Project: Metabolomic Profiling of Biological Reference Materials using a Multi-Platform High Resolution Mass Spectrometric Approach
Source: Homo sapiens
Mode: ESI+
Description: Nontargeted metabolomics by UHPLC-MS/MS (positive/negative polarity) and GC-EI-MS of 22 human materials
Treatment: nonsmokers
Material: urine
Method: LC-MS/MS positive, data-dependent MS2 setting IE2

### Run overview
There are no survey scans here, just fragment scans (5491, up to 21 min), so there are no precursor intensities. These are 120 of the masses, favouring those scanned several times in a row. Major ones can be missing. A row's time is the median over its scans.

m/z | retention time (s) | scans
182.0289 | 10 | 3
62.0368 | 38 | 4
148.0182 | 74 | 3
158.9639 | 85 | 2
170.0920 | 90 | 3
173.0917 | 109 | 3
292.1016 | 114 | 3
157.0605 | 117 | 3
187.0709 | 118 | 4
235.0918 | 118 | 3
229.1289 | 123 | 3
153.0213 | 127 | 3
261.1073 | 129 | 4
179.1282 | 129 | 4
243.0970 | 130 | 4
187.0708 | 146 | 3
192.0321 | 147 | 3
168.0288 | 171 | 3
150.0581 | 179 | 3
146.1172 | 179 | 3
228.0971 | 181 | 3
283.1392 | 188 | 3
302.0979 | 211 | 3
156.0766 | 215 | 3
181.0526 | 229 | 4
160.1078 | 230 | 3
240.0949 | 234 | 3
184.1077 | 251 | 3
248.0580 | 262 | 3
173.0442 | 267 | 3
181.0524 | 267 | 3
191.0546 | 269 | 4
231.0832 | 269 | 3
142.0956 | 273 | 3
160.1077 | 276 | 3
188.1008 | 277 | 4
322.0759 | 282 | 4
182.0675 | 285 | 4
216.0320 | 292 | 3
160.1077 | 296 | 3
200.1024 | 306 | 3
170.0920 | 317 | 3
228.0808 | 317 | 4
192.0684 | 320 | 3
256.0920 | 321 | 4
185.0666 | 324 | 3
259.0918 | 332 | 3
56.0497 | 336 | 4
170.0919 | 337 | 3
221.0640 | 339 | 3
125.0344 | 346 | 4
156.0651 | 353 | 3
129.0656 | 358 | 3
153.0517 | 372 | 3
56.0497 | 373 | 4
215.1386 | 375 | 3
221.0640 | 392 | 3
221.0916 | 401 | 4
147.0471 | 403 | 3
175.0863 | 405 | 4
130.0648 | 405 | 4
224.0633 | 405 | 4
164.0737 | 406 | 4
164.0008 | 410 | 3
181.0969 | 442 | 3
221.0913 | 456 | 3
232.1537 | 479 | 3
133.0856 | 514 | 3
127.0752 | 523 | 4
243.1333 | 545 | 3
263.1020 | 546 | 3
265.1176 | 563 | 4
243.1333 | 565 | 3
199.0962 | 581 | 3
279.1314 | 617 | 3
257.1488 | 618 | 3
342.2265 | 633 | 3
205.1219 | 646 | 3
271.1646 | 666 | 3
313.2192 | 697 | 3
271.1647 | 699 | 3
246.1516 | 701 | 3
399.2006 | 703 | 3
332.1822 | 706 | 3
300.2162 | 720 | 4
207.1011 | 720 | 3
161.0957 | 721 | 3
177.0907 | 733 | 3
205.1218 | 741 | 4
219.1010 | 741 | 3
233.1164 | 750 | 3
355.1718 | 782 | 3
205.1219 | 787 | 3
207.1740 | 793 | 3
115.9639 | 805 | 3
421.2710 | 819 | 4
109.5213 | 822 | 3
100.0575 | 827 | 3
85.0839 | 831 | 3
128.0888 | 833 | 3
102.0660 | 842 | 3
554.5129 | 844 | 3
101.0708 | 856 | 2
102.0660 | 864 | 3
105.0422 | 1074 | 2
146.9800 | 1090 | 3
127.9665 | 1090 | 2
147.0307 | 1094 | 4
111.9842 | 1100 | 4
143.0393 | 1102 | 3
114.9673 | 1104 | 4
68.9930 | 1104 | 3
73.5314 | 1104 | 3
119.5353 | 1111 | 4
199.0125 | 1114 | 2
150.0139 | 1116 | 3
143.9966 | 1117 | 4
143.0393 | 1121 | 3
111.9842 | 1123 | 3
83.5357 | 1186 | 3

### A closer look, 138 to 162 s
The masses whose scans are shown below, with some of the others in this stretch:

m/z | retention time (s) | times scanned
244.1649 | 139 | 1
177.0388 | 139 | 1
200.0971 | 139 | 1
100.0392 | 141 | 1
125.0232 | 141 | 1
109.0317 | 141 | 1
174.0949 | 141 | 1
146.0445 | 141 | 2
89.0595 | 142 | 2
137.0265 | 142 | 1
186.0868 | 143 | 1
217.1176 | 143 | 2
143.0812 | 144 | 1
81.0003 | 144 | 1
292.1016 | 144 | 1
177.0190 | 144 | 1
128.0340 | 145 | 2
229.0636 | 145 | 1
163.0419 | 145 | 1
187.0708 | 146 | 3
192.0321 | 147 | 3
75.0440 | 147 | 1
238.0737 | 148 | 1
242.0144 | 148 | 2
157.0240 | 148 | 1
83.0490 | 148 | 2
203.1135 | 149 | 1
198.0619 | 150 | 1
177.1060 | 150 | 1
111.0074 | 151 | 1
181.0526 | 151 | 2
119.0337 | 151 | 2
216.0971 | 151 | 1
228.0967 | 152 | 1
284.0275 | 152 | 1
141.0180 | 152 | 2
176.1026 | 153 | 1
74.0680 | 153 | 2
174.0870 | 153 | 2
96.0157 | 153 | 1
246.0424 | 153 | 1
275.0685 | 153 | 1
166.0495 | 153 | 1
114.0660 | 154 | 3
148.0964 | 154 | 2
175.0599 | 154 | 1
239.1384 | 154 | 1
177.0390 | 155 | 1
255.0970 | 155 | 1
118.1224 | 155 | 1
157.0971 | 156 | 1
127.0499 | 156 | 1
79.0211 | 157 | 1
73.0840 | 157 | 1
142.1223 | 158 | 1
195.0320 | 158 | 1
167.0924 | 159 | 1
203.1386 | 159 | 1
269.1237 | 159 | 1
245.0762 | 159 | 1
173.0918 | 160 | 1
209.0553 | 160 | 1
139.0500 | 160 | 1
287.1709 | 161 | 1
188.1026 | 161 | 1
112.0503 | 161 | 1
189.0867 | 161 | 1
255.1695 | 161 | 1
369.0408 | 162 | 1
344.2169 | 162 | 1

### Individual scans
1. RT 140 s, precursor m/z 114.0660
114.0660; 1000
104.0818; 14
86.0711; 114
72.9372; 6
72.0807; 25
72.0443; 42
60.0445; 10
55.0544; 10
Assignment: Neutral losses: CO to 86.0711. Composition C4H8N3O+; not identified further.

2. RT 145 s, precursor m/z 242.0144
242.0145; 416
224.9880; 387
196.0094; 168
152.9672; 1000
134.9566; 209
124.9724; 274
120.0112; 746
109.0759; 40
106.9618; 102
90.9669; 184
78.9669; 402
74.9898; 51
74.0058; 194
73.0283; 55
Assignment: Neutral losses: NH3 to 224.9880, CH2O2 to 196.0094. [M+H]+ of C6H11NO5S2, probably 3-Mercaptolactate-cysteine disulfide, NC(CSSCC(O)C(=O)O)C(=O)O. Class: Carboxylic acids and derivatives.
Chance of each structure for C6H11NO5S2 [M+H]+:
- 3-Mercaptolactate-cysteine disulfide, NC(CSSCC(O)C(=O)O)C(=O)O, p=0.75
- none of these, p=0.25

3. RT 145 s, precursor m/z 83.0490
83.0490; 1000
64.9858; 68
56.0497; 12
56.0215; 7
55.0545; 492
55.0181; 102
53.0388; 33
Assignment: Fragments: 55.0545 C4H7+, 55.0181 C3H3O+. Composition C5H7O+; not identified further.

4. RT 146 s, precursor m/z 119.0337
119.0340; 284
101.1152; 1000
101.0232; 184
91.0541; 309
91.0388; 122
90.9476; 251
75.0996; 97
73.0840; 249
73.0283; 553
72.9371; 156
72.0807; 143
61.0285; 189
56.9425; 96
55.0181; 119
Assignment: Neutral losses: H2O to 101.0232, CO to 91.0388, CH2O2 to 73.0283, CH2O2 + H2O to 55.0181. Composition C4H7O4+; not identified further. A better scan would help confirm this.

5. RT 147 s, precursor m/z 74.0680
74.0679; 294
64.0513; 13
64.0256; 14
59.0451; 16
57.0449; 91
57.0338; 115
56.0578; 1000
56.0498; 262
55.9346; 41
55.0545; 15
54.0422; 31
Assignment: Neutral losses: H2O to 56.0578. Composition C4H9O+; not identified further. What was isolated is the M+1 isotope of that ion.

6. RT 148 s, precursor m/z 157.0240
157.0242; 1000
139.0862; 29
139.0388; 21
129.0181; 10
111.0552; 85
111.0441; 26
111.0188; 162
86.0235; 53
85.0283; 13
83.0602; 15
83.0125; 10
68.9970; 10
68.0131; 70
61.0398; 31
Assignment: Fragments: 111.0188 C4H3N2O2+, 68.0131 C3H2NO+. Ion C5H5N2O4+, likely [M+H]+ of C5H4N2O4; structure open. Class: Diazines.
Chance of each structure for C5H4N2O4 [M+H]+:
- Orotic acid, O=C(O)c1cc(O)nc(O)n1, p=0.31
- 5-hydroxy-6-oxo-1H-pyrimidine-2-carboxylic acid, O=C(O)c1ncc(O)c(=O)[nH]1, p=0.07
- 5,6-dioxo-1,4-dihydropyrazine-2-carboxylic acid, O=C(O)c1c[nH]c(=O)c(=O)[nH]1, p=0.03
- none of these, p=0.59

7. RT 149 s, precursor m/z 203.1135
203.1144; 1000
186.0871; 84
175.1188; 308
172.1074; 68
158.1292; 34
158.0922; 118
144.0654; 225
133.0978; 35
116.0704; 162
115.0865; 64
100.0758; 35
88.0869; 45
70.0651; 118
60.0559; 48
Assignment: Assigned ions: 175.1188 C6H15N4O2+, 144.0654 C6H10NO3+, 116.0704 C5H10NO2+. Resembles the [M+H]+ spectrum of C4:0 N-Acyl Arginine (CCCC(=O)NC(CCCN=C(N)N)C(=O)O, m/z 245.1608); the precursor differs by -C3H6. 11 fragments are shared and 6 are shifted. Ion C7H15N4O3+, neutral C7H14N4O3. The formula is firmer than the structure.

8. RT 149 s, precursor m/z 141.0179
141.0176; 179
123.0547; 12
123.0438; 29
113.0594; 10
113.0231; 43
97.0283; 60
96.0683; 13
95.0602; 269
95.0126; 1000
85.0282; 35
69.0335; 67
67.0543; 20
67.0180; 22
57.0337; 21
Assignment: Assigned ions: 113.0231 C5H5O3+, 97.0283 C5H5O2+, 95.0126 C5H3O2+, 69.0335 C4H5O+. Composition C6H5O4+; not identified further.

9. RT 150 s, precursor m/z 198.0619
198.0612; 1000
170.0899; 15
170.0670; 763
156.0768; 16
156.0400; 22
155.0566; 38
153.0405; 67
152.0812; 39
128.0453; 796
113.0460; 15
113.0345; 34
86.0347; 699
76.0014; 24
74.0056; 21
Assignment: Ion C6H8N5O3+, likely [M+H]+ of C6H7N5O3; structure open.
Chance of each structure for C6H7N5O3 [M+H]+:
- CN1C(=O)NC(=O)C12N=C(N)NC2=O, p=0.05
- CN1C(=O)NC2=NNC=NC2(O)C1=O, p=0.05
- none of these, p=0.90

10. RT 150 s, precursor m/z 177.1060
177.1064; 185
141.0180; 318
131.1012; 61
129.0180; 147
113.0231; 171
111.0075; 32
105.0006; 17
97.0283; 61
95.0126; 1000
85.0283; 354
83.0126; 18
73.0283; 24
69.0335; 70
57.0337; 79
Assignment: Small ions: 57.0337 C3H5O+.

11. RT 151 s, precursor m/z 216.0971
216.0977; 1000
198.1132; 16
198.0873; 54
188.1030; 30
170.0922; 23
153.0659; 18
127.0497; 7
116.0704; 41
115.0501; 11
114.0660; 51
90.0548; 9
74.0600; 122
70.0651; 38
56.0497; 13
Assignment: Ion formula probably C8H14N3O4+. Class: Carboxylic acids and derivatives.

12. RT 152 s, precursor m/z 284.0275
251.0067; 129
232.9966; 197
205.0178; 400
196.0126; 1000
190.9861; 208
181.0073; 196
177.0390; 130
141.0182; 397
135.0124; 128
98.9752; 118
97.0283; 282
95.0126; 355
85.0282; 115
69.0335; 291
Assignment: Small ions: 141.0182 C6H5O4+, 97.0283 C5H5O2+, 95.0126 C5H3O2+, 69.0335 C4H5O+.

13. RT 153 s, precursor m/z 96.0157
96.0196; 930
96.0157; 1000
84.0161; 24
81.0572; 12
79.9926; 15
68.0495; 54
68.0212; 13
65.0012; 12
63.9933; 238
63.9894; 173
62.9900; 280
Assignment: Neutral losses: CH4O to 63.9894.

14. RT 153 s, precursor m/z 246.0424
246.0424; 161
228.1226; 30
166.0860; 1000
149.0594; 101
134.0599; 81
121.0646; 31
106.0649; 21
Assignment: Ion formula probably C9H12NO5S+.

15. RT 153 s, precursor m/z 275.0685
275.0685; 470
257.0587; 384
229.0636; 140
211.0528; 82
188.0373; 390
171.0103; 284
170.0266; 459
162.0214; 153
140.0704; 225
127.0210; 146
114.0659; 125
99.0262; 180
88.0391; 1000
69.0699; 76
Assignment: Peaks explained: 170.0266 C7H8NO2S+, 88.0391 C3H6NO2+. Composition C10H15N2O5S+; not identified further. Class: Carboxylic acids and derivatives.

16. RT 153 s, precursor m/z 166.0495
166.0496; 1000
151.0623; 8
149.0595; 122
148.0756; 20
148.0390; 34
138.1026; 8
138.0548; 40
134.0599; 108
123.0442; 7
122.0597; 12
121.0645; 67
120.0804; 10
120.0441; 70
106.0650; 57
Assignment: Neutral losses: H2O to 148.0390, CO to 138.0548, CH2O2 to 120.0441. Assigned ions: 148.0390 C8H6NO2+, 138.0548 C7H8NO2+, 122.0597 C7H8NO+, 120.0441 C7H6NO+. Composition C8H8NO3+; not identified further.

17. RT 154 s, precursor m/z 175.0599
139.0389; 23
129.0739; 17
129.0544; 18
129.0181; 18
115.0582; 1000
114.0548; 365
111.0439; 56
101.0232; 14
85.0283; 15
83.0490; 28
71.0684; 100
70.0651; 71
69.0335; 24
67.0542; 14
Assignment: Ion formula probably C7H11O5+. Much of the strong signal is not assigned to this ion.

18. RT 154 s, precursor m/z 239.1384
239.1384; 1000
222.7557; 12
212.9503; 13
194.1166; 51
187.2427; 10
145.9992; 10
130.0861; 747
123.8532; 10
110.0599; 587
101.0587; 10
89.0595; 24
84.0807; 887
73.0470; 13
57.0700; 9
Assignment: Ion C12H19N2O3+, likely [M+H]+ of C12H18N2O3; structure open.
Chance of each structure for C12H18N2O3 [M+H]+:
- 2-amino-6-(2-methyl-4-oxopyridin-1-yl)hexanoic acid, Cc1cc(=O)ccn1CCCCC(N)C(=O)O, p=0.14
- NC(CCCCNc1ccc(O)cc1)C(=O)O (in silico), p=0.03
- none of these, p=0.83

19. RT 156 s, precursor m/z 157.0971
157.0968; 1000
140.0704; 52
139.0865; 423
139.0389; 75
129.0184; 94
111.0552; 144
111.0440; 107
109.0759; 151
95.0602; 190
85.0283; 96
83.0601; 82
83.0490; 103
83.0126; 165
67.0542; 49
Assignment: Composition C7H13N2O2+; not identified further.

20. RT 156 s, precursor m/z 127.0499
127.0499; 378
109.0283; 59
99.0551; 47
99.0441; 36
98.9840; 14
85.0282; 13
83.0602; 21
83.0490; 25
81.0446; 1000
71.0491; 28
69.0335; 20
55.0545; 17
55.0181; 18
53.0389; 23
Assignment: Peaks explained: 99.0551 C4H7N2O+, 81.0446 C4H5N2+. Composition C5H7N2O2+; not identified further.

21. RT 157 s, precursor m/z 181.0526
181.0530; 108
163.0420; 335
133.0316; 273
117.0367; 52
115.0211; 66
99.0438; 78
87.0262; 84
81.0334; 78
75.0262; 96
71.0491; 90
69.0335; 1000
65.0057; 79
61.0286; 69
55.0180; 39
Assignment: Assigned product ions: 163.0420 C6H11O3S+, 69.0335 C4H5O+. Ion C6H13O4S+, likely [M+H]+ of C6H12O4S; structure open.

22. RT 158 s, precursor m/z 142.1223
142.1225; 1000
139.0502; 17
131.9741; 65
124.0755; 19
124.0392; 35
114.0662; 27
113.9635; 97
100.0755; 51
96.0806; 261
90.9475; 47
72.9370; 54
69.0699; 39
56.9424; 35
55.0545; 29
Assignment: Neutral losses: C3H6 to 100.0755, C2H6O to 96.0806. Composition C8H16NO+; not identified further. A better scan would help confirm this.

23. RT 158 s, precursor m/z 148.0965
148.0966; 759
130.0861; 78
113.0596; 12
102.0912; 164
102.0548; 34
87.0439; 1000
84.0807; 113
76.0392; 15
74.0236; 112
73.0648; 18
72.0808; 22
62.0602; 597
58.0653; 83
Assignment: Composition C6H14NO3+; not identified further.

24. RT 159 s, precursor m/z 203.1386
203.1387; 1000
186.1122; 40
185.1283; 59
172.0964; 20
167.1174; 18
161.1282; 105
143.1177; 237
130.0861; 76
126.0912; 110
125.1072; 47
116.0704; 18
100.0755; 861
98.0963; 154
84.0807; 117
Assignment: Composition C9H19N2O3+; not identified further.

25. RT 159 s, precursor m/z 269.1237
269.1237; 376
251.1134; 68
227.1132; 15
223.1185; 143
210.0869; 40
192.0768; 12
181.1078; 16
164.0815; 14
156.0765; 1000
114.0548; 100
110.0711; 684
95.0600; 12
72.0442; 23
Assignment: [M+H]+ of N-Acetyl-L-carnosine (C11H16N4O4); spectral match. CC(=O)NCCC(=O)NC(Cc1cnc[nH]1)C(=O)O Isomers are not excluded.

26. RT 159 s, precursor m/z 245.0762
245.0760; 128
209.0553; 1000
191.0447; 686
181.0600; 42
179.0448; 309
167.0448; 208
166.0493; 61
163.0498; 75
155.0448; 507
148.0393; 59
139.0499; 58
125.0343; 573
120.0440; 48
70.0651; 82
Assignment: Peaks explained: 209.0553 C9H9N2O4+, 191.0447 C9H7N2O3+. C9H12N2O6, seen as [M+H]+. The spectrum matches Pseudouridine, OC1C(CO)OC(c2cnc(O)nc2O)C1O (MSI level 2).

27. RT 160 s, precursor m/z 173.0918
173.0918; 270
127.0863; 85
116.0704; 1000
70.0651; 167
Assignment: Assigned product ions: 116.0704 C5H10NO2+, 70.0651 C4H8N+. [M+H]+ of C7H12N2O3: Glycyl-L-proline, NCC(=O)N1CCCC1C(=O)O, or an isomer much like it. Class: Carboxylic acids and derivatives.

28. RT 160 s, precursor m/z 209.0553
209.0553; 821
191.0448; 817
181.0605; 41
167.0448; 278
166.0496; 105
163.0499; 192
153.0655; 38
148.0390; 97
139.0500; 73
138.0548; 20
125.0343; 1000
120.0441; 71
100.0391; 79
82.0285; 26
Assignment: Elutes with scan 26, and the two masses fit one molecule, C9H12N2O6, as [M+H]+ there and [M+H-2H2O]+ here. That would make the ion C9H9N2O4+.

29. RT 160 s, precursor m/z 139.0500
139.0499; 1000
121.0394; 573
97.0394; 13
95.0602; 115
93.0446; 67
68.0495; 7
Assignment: Putatively Urocanic acid (C6H6N2O2, [M+H]+): O=C(O)C=Cc1c[nH]cn1 Regioisomers cannot be ruled out by MS2. (Organoheterocyclic compounds / Azoles)

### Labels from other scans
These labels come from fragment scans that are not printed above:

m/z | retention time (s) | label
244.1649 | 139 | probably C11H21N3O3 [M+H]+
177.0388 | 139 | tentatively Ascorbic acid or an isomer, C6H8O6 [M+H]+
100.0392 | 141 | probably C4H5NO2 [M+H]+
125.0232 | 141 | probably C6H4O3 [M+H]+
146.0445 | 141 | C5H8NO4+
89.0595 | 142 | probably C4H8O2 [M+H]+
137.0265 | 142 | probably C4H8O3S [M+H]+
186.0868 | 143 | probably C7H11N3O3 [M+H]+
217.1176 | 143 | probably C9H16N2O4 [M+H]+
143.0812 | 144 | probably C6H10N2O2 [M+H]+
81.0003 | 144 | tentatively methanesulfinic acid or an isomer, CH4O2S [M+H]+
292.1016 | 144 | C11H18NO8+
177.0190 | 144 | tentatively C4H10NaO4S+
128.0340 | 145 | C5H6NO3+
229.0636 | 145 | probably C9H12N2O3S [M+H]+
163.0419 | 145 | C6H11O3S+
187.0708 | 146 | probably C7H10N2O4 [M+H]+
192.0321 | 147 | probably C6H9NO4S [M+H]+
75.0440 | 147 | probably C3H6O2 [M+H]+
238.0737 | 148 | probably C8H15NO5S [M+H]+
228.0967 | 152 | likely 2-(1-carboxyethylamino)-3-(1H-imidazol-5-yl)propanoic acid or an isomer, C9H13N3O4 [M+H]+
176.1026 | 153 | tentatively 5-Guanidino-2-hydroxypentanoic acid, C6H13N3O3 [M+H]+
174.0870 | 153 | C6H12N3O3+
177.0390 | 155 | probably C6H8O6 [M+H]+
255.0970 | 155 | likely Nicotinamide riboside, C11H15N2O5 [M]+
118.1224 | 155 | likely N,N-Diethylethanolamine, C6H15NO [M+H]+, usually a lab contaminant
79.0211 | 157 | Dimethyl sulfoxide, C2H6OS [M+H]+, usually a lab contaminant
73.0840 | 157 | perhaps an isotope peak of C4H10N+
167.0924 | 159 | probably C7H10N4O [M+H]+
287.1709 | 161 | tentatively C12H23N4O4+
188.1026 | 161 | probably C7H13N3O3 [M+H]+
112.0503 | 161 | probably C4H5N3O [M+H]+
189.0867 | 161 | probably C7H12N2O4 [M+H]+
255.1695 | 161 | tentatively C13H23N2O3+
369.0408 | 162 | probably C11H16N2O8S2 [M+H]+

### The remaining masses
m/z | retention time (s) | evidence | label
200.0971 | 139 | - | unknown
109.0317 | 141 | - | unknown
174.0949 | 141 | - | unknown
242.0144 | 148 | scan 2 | likely 3-Mercaptolactate-cysteine disulfide, C6H11NO5S2 [M+H]+
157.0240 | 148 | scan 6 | probably C5H4N2O4 [M+H]+
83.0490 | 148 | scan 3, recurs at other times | C5H7O+ (perhaps background, or a peak's tail)
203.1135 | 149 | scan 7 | probably C7H14N4O3 [M+H]+
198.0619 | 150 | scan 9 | probably C6H7N5O3 [M+H]+
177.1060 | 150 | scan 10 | unknown
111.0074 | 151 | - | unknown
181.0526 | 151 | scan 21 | probably C6H12O4S [M+H]+
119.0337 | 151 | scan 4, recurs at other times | probably C4H7O4+ (perhaps background, or a peak's tail)
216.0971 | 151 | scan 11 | tentatively C8H14N3O4+
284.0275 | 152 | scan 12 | unknown
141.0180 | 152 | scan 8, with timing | probably [M+H-2H2O]+ of the molecule that gives 177.0390 (C6H8O6)
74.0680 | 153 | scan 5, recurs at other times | perhaps an isotope peak of C4H9O+ (perhaps background, or a peak's tail)
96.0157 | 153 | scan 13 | unknown
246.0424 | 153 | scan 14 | tentatively C9H12NO5S+
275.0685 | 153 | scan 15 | C10H15N2O5S+
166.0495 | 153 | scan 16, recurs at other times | probably C8H8NO3+ (perhaps background, or a peak's tail)
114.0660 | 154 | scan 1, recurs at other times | C4H8N3O+ (perhaps background, or a peak's tail)
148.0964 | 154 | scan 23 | C6H14NO3+
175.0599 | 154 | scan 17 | tentatively C7H11O5+ (the spectrum may be mixed)
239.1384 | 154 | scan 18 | probably C12H18N2O3 [M+H]+
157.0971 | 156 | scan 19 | C7H13N2O2+
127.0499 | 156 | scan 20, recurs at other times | C5H7N2O2+ (perhaps background, or a peak's tail)
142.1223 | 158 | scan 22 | probably C8H16NO+
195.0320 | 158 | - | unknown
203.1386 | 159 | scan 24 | C9H19N2O3+
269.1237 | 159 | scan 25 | putatively N-Acetyl-L-carnosine, C11H16N4O4 [M+H]+
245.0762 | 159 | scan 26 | putatively Pseudouridine, C9H12N2O6 [M+H]+
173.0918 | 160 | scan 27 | Glycyl-L-proline or an isomer, C7H12N2O3 [M+H]+
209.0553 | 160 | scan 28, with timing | probably [M+H-2H2O]+ of the molecule that gives 245.0762 (putatively Pseudouridine)
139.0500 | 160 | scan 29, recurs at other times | putatively Urocanic acid, C6H6N2O2 [M+H]+ (perhaps background, or a peak's tail)
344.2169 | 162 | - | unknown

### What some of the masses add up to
- At 155 s, 2 masses probably come from one molecule, C6H8O6: 177.0390 [M+H]+ and 141.0180 [M+H-2H2O]+.
- At 159 s, 2 masses probably come from one molecule, putatively Pseudouridine (C9H12N2O6): 245.0762 [M+H]+ and 209.0553 [M+H-2H2O]+.